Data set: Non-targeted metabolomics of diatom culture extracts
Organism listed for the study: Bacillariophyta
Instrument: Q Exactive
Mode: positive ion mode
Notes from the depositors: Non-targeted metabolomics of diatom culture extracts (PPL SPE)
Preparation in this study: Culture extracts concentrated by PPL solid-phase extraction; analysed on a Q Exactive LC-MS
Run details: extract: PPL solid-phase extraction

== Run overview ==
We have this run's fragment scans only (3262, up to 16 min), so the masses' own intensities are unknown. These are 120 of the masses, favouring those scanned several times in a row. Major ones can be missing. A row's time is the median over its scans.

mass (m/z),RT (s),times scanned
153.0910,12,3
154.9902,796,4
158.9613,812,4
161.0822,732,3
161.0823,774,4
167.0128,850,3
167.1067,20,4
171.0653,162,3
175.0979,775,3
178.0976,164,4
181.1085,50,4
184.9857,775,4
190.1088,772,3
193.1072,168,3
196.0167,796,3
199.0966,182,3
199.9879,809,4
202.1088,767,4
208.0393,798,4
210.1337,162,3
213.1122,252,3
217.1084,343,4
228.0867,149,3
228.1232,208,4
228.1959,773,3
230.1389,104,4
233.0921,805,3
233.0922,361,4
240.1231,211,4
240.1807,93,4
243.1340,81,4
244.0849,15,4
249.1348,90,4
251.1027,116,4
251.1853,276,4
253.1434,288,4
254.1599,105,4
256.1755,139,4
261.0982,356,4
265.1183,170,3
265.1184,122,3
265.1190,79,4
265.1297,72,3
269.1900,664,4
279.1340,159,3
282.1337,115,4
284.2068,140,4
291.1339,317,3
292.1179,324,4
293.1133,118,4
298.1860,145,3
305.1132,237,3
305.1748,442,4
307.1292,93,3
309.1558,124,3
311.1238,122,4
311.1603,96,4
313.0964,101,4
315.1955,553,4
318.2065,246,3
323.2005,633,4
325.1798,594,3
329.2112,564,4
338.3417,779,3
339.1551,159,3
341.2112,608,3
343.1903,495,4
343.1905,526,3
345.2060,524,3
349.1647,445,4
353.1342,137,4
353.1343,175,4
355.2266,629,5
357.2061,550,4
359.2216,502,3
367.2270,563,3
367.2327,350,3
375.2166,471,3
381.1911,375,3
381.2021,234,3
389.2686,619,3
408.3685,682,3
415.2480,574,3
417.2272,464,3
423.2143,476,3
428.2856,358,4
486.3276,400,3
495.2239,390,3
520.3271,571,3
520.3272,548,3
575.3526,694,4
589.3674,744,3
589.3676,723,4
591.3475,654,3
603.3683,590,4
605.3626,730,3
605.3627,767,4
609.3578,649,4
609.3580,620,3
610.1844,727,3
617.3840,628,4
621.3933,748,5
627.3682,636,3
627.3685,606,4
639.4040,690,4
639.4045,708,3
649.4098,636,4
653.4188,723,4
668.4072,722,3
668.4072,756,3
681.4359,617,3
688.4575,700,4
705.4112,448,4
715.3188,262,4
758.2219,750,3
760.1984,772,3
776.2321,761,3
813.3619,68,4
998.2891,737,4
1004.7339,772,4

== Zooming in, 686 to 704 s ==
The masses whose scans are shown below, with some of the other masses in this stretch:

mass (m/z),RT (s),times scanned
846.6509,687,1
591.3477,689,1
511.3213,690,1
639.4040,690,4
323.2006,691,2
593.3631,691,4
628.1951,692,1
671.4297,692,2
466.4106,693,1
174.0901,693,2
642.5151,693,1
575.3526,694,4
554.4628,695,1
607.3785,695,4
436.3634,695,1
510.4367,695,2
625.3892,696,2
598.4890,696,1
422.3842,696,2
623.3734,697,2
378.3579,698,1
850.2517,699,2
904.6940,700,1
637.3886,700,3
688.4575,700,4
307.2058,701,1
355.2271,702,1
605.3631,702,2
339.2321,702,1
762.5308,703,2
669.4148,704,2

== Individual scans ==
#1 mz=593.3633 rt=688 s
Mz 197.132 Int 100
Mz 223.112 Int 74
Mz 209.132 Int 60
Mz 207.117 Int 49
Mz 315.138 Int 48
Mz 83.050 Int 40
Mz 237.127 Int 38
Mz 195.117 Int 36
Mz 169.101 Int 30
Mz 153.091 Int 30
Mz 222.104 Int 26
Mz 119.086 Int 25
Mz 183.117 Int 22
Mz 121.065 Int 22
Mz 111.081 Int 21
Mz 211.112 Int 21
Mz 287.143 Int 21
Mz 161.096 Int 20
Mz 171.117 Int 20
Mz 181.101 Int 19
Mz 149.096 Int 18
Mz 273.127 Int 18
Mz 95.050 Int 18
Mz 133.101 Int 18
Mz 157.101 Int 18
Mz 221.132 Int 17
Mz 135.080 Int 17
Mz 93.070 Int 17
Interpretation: Best ion formula, uncertain: C40H49O4+. (p = 0.67).
Peaks:
- 315.138: C22H19O2+
- 287.143: C21H19O+
- 273.127: C20H17O+
- 237.127: C17H17O+
- 223.112: C16H15O+
- 222.104: C16H14O+•
- 221.132: C17H17+
- 211.112: C15H15O+
- 209.132: C16H17+
- 207.117: C16H15+
- 197.132: C15H17+
- 195.117: C15H15+
- 183.117: C14H15+
- 181.101: C14H13+
- 171.117: C13H15+
- 169.101: C13H13+
- 161.096: C11H13O+
- 157.101: C12H13+
- 153.091: C9H13O2+
- 121.065: C8H9O+
- 119.086: C9H11+
- 111.081: C7H11O+
- 95.050: C6H7O+
- 93.070: C7H9+
- 83.050: C5H7O+

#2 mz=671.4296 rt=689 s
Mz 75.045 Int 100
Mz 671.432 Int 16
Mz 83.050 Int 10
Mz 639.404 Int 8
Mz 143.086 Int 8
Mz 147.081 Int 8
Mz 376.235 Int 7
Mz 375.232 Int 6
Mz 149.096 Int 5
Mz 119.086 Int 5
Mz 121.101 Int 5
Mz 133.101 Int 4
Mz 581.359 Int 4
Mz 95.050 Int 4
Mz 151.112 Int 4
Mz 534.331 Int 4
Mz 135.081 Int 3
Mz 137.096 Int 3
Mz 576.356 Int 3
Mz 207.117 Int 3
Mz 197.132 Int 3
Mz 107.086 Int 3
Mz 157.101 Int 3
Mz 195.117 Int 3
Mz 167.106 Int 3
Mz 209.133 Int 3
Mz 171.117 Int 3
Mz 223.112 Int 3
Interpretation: Small ions: 143.086 C11H11+.

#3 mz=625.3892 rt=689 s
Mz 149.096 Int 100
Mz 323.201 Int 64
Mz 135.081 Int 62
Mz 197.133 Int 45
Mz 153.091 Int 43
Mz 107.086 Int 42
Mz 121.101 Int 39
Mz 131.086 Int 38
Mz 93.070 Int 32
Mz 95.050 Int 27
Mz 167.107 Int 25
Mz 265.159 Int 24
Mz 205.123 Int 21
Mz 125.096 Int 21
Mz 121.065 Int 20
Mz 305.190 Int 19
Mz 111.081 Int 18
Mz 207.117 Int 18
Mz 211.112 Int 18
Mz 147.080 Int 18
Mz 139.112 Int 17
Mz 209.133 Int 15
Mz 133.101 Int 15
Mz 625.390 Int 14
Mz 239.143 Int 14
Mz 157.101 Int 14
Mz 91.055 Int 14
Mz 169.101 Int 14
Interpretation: Candidate ion formulas, none certain: C41H53O5+ 0.70. If right, neutral C41H52O5, [M+H]+. Under C41H53O5+: assigned product ions: 323.201 C22H27O2+, 305.190 C22H25O+, 265.159 C19H21O+, 239.143 C17H19O+, 211.112 C15H15O+, 209.133 C16H17+, 207.117 C16H15+, 205.123 C13H17O2+, 197.133 C15H17+, 169.101 C13H13+, 167.107 C10H15O2+, 157.101 C12H13+, 153.091 C9H13O2+, 147.080 C10H11O+, 139.112 C9H15O+, 131.086 C10H11+, 125.096 C8H13O+, 121.065 C8H9O+, 111.081 C7H11O+, 107.086 C8H11+, 95.050 C6H7O+, 93.070 C7H9+, 91.055 C7H7+.

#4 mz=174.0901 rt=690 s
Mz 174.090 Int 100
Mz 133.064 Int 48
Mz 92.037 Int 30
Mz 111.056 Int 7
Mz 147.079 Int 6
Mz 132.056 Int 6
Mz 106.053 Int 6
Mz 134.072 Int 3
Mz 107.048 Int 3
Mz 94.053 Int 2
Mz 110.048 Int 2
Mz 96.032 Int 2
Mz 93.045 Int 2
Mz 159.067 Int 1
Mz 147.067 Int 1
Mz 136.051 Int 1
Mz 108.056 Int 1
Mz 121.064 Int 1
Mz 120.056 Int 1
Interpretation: Neutral losses: HCN to 147.079. Small ions: 134.072 C7H8N3+, 132.056 C7H6N3+.

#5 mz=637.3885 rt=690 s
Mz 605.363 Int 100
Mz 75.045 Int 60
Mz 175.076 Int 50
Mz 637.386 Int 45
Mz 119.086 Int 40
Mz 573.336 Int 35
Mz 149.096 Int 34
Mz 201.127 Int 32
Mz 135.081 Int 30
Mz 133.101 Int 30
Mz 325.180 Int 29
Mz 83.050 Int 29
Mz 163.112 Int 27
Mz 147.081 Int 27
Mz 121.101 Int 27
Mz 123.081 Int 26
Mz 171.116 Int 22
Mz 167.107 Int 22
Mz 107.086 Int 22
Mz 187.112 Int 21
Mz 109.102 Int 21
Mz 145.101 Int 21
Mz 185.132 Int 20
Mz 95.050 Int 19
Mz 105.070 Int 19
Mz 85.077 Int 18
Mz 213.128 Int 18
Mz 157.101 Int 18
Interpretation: Neutral losses: CH4O to 605.363. Small ions: 167.107 C10H15O2+, 163.112 C11H15O+, 157.101 C12H13+, 119.086 C9H11+, 109.102 C8H13+, 107.086 C8H11+, 105.070 C8H9+, 85.077 C4H9N2+.

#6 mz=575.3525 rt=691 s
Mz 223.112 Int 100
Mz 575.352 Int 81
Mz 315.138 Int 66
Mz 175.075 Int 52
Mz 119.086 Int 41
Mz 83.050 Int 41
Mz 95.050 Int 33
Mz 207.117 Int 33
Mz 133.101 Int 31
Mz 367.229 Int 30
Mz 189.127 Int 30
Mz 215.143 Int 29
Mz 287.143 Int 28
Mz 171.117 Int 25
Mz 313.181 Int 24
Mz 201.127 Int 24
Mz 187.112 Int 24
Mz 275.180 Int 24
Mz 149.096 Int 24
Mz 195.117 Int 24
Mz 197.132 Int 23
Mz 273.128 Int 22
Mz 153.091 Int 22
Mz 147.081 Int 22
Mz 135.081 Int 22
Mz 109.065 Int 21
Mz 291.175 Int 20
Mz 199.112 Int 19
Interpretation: Candidate ion formulas, none certain: C40H47O3+ 0.45. Small ions: 171.117 C13H15+, 153.091 C9H13O2+, 119.086 C9H11+, 109.065 C7H9O+, 95.050 C6H7O+.

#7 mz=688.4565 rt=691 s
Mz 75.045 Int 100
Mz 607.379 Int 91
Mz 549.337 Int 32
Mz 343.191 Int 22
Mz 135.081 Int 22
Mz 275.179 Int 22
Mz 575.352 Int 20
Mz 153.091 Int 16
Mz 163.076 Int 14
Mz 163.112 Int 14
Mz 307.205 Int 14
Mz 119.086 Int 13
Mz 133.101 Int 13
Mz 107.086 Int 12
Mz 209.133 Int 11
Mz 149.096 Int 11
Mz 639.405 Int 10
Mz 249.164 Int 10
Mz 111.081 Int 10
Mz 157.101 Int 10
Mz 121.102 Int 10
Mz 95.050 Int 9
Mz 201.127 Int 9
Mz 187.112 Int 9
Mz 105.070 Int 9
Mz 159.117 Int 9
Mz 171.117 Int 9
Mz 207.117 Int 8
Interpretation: Small ions: 171.117 C13H15+, 163.112 C11H15O+, 159.117 C12H15+, 157.101 C12H13+, 153.091 C9H13O2+, 119.086 C9H11+, 111.081 C7H11O+, 107.086 C8H11+, 105.070 C8H9+, 95.050 C6H7O+.

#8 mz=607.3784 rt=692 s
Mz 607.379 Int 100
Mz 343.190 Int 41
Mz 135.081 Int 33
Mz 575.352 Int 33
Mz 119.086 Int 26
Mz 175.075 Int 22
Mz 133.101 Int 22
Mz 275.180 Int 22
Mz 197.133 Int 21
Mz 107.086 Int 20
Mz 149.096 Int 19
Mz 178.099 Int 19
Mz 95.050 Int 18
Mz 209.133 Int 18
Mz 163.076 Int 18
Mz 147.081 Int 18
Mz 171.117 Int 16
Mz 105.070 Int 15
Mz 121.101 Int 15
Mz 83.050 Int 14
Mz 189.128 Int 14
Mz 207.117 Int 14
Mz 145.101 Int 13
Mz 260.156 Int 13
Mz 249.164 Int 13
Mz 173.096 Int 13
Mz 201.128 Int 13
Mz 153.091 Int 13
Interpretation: Candidate ion formulas, none certain: C41H51O4+ 0.63. If right, neutral C41H50O4, [M+H]+. Under C41H51O4+: fragments: 575.352 C40H47O3+, 343.190 C21H27O4+, 275.180 C21H23+, 249.164 C19H21+, 209.133 C16H17+, 207.117 C16H15+, 201.128 C14H17O+, 197.133 C15H17+, 189.128 C13H17O+, 175.075 C11H11O2+, 173.096 C12H13O+, 171.117 C13H15+, 163.076 C10H11O2+, 153.091 C9H13O2+, 147.081 C10H11O+, 119.086 C9H11+, 107.086 C8H11+, 105.070 C8H9+, 95.050 C6H7O+, 83.050 C5H7O+. Neutral losses: CH4O to 575.352.

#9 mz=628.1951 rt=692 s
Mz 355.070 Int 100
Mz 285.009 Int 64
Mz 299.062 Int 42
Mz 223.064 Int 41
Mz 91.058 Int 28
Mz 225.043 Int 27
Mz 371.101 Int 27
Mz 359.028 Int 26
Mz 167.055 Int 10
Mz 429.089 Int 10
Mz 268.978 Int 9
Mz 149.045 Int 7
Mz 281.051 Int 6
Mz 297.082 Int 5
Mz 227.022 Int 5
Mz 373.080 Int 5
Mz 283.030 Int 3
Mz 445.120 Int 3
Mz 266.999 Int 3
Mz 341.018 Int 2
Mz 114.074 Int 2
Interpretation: Likely siloxane background ion. (p = 0.95)

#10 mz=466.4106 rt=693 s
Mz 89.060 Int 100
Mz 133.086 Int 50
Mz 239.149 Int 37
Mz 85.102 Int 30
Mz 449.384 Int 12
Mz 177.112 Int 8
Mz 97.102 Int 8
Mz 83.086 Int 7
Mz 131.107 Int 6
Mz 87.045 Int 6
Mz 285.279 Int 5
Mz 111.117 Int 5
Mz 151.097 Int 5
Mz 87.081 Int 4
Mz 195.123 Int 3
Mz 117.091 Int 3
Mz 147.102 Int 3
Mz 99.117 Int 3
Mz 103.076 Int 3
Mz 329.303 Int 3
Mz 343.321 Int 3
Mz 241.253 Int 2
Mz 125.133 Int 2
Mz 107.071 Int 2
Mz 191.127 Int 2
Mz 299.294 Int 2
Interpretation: [M+NH4]+ of C25H52O6; a weak lead is CCCCCCCCCCCCCCCOCCOCCOCCOCCOCCO or something close to it. (p = 0.52).
Peaks:
- 449.384: C25H53O6+ loss of NH3
- 239.149: C10H23O6+
- 151.097: C6H15O4+
- 131.107: C7H15O2+
- 111.117: C8H15+
- 97.102: C7H13+
- 87.045: C4H7O2+
- 85.102: C6H13+
- 83.086: C6H11+

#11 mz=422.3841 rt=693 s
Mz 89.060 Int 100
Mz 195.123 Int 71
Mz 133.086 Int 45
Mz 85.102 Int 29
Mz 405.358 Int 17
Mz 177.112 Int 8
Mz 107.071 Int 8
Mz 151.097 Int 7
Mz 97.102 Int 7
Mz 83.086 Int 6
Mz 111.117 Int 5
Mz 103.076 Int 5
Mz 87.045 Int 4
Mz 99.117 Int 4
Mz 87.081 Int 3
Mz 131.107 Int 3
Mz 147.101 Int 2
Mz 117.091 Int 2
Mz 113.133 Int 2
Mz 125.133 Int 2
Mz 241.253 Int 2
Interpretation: [M+NH4]+ of C23H48O5; a weak lead is 2-[2-[2-(2-pentadecoxyethoxy)ethoxy]ethoxy]ethanol, CCCCCCCCCCCCCCCOCCOCCOCCOCCO or something close to it. (p = 0.55). Likely class: Organooxygen compounds.
Peaks:
- 405.358: C23H49O5+ loss of NH3
- 195.123: C8H19O5+
- 151.097: C6H15O4+
- 111.117: C8H15+
- 107.071: C4H11O3+
- 103.076: C5H11O2+
- 97.102: C7H13+
- 85.102: C6H13+
- 83.086: C6H11+

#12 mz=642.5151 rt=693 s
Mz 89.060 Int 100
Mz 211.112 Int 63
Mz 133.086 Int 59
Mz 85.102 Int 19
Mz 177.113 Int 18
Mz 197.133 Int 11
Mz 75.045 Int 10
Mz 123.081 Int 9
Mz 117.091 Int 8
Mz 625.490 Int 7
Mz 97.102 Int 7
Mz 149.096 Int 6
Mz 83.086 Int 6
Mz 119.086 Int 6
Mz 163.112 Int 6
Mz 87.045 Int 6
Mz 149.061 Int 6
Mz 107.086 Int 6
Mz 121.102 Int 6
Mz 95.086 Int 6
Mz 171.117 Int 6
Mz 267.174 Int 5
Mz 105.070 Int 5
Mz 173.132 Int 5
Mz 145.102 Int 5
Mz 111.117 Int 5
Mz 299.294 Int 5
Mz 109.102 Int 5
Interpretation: [M+NH4]+ of C33H68O10; a weak lead is CCCCCCCCCCCCCCCOCCOCCOCCOCCOCCOCCOCCOCCOCCO or something close to it. (p = 0.52).
Peaks:
- 625.490: C33H69O10+ loss of NH3
- 299.294: C19H39O2+
- 267.174: C19H23O+
- 211.112: C15H15O+
- 197.133: C15H17+
- 177.113: C8H17O4+
- 173.132: C13H17+
- 171.117: C13H15+
- 163.112: C11H15O+
- 149.061: C9H9O2+
- 119.086: C9H11+
- 117.091: C6H13O2+
- 111.117: C8H15+
- 109.102: C8H13+
- 107.086: C8H11+
- 105.070: C8H9+
- 97.102: C7H13+
- 95.086: C7H11+
- 89.060: C4H9O2+
- 87.045: C4H7O2+
- 85.102: C6H13+
- 83.086: C6H11+
- 75.045: C3H7O2+
Ranked candidates for C33H68O10 [M+NH4]+:
- CCCCCCCCCCCCCCCOCCOCCOCCOCCOCCOCCOCCOCCOCCO (16%)
- none of these (84%)

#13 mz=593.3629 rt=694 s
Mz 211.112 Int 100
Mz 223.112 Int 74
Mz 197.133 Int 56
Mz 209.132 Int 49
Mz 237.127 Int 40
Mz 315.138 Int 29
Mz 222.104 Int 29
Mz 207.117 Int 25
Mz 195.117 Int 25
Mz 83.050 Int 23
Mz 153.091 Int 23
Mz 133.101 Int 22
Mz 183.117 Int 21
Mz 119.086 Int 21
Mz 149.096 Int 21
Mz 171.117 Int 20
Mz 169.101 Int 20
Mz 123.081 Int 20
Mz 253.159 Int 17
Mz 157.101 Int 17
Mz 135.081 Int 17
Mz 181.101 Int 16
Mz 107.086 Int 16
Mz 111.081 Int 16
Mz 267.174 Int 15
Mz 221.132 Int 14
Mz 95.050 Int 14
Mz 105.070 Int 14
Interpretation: Best ion formula, uncertain: C40H49O4+. (p = 0.67).
Peaks:
- 315.138: C22H19O2+
- 267.174: C19H23O+
- 253.159: C18H21O+
- 237.127: C17H17O+
- 223.112: C16H15O+
- 222.104: C16H14O+•
- 221.132: C17H17+
- 211.112: C15H15O+
- 209.132: C16H17+
- 207.117: C16H15+
- 197.133: C15H17+
- 195.117: C15H15+
- 183.117: C14H15+
- 181.101: C14H13+
- 171.117: C13H15+
- 169.101: C13H13+
- 157.101: C12H13+
- 153.091: C9H13O2+
- 119.086: C9H11+
- 111.081: C7H11O+
- 107.086: C8H11+
- 105.070: C8H9+
- 95.050: C6H7O+
- 83.050: C5H7O+

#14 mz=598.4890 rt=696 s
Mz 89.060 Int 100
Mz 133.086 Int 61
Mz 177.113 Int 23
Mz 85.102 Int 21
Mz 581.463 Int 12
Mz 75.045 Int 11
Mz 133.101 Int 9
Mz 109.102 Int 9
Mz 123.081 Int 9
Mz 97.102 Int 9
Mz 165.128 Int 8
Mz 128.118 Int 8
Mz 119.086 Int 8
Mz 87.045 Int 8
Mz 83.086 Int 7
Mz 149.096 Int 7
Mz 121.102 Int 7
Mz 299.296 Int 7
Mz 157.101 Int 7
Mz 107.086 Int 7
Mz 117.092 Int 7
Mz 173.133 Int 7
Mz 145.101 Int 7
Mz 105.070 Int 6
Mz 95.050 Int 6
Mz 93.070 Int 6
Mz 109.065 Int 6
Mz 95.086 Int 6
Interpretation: [M+NH4]+ of C31H64O9; a weak lead is CCCCCCCCCCCCCCCOCCOCCOCCOCCOCCOCCOCCOCCO or something close to it. (p = 0.50). Likely class: Organooxygen compounds.
Peaks:
- 581.463: C31H65O9+ loss of NH3
- 299.296: C19H39O2+
- 173.133: C13H17+
- 165.128: C11H17O+
- 157.101: C12H13+
- 119.086: C9H11+
- 117.092: C6H13O2+
- 109.102: C8H13+
- 109.065: C7H9O+
- 107.086: C8H11+
- 105.070: C8H9+
- 97.102: C7H13+
- 95.086: C7H11+
- 95.050: C6H7O+
- 93.070: C7H9+
- 87.045: C4H7O2+
- 85.102: C6H13+
- 83.086: C6H11+
- 75.045: C3H7O2+
Ranked candidates for C31H64O9 [M+NH4]+:
- CCCCCCCCCCCCCCCOCCOCCOCCOCCOCCOCCOCCOCCO (35%)
- none of these (65%)

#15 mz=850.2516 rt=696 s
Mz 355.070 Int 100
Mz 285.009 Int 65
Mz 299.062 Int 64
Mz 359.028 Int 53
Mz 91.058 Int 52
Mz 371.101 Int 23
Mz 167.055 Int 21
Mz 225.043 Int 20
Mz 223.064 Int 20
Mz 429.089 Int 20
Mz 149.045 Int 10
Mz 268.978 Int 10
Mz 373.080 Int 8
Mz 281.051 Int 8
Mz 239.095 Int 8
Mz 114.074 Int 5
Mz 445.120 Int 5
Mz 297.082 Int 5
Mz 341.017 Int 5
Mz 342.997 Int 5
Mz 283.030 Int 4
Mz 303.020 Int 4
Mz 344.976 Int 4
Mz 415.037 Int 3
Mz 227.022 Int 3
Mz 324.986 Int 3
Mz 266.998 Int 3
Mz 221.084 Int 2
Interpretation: Likely siloxane background ion. (p = 0.95)

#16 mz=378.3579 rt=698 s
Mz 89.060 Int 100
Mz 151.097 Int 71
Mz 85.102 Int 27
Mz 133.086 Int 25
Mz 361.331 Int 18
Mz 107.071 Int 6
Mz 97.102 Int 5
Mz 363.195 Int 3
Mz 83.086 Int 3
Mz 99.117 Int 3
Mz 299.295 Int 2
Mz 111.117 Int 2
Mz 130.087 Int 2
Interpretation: [M+NH4]+ of C21H44O4; a weak lead is 2-[2-(2-pentadecoxyethoxy)ethoxy]ethanol, CCCCCCCCCCCCCCCOCCOCCOCCO or something close to it. (p = 0.66).
Peaks:
- 361.331: C21H45O4+ loss of NH3
- 151.097: C6H15O4+
- 107.071: C4H11O3+
- 97.102: C7H13+
- 85.102: C6H13+

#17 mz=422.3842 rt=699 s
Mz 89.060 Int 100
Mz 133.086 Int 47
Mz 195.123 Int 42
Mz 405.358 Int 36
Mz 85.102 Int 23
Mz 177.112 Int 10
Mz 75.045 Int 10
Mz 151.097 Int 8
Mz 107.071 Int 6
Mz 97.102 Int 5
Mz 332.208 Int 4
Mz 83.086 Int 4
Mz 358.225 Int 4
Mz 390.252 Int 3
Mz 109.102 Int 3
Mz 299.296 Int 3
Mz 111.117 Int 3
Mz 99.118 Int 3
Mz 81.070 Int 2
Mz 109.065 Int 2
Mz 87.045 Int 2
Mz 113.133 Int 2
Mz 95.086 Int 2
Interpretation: [M+NH4]+ of C23H48O5; a weak lead is 2-[2-[2-(2-pentadecoxyethoxy)ethoxy]ethoxy]ethanol, CCCCCCCCCCCCCCCOCCOCCOCCOCCO or something close to it. (p = 0.51).
Peaks:
- 405.358: C23H49O5+ loss of NH3
- 195.123: C8H19O5+
- 151.097: C6H15O4+
- 107.071: C4H11O3+
- 97.102: C7H13+
- 85.102: C6H13+
- 83.086: C6H11+
- 75.045: C3H7O2+

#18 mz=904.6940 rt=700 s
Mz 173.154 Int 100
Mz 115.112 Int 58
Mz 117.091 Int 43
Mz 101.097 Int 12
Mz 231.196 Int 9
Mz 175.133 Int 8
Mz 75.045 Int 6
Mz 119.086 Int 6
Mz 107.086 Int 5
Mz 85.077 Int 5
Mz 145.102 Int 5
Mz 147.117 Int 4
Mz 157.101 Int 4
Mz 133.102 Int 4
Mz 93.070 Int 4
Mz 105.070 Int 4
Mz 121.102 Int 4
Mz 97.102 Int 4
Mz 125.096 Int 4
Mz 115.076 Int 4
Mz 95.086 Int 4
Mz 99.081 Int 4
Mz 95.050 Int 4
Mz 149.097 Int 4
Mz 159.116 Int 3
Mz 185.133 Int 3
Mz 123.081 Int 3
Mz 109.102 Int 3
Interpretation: Best ion formula, uncertain: C46H98NO15+. (p = 0.54).
Peaks:
- 231.196: C13H27O3+
- 175.133: C9H19O3+
- 173.154: C10H21O2+
- 157.101: C12H13+
- 147.117: C11H15+
- 119.086: C9H11+
- 117.091: C6H13O2+
- 115.112: C7H15O+
- 107.086: C8H11+
- 101.097: C6H13O+
- 93.070: C7H9+
- 75.045: C3H7O2+
Ranked candidates for C46H94O15 [M+NH4]+:
- CCCCOCC(C)OCC(C)OCC(C)OCC(C)OCC(C)OCC(C)OCC(C)OCC(C)OCC(C)OCC(C)OCC(C)OCC(C)OCC(C)OCC(C)O (18%)
- CCCCOC(C)COC(C)COC(C)COC(C)COC(C)COC(C)COC(C)COC(C)COC(C)COC(C)COC(C)COC(C)COC(C)COC(C)CO (13%)
- none of these (69%)

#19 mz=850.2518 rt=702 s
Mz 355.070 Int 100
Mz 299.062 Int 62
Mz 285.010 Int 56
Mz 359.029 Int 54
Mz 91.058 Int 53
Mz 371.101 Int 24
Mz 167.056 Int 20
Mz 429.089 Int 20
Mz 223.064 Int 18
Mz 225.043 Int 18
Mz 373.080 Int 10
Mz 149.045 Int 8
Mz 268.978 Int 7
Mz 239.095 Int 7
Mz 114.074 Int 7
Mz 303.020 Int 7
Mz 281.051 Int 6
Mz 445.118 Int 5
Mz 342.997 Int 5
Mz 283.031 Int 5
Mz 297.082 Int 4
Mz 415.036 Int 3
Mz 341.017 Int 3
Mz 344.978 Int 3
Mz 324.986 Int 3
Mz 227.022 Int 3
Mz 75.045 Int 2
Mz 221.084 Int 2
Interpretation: Likely siloxane background ion. (p = 0.95)

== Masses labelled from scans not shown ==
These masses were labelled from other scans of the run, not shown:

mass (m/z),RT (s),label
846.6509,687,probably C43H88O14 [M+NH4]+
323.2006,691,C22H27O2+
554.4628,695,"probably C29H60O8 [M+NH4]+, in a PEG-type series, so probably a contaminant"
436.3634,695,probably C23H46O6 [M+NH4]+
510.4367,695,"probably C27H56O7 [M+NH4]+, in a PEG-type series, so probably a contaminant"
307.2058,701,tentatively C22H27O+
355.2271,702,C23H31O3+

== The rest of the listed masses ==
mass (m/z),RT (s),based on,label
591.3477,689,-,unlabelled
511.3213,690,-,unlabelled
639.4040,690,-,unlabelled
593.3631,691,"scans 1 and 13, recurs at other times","tentatively C40H49O4+ (perhaps background, or a peak's tail)"
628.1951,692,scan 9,probably a siloxane background ion
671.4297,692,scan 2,unlabelled
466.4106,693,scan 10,"tentatively CCCCCCCCCCCCCCCOCCOCCOCCOCCOCCO or an isomer, C25H52O6 [M+NH4]+, usually a lab contaminant"
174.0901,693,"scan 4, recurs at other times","unlabelled (perhaps background, or a peak's tail)"
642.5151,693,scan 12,"tentatively CCCCCCCCCCCCCCCOCCOCCOCCOCCOCCOCCOCCOCCOCCO or an isomer, C33H68O10 [M+NH4]+, usually a lab contaminant"
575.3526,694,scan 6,unlabelled
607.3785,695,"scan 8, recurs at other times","unlabelled (perhaps background, or a peak's tail)"
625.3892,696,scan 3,unlabelled
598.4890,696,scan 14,"tentatively CCCCCCCCCCCCCCCOCCOCCOCCOCCOCCOCCOCCOCCO or an isomer, C31H64O9 [M+NH4]+, usually a lab contaminant"
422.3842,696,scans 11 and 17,"tentatively 2-[2-[2-(2-pentadecoxyethoxy)ethoxy]ethoxy]ethanol or an isomer, C23H48O5 [M+NH4]+, usually a lab contaminant"
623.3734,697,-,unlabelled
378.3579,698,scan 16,"tentatively 2-[2-(2-pentadecoxyethoxy)ethoxy]ethanol or an isomer, C21H44O4 [M+NH4]+, usually a lab contaminant"
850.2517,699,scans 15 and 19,probably a siloxane background ion
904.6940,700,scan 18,tentatively C46H98NO15+
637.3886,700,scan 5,unlabelled
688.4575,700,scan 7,unlabelled
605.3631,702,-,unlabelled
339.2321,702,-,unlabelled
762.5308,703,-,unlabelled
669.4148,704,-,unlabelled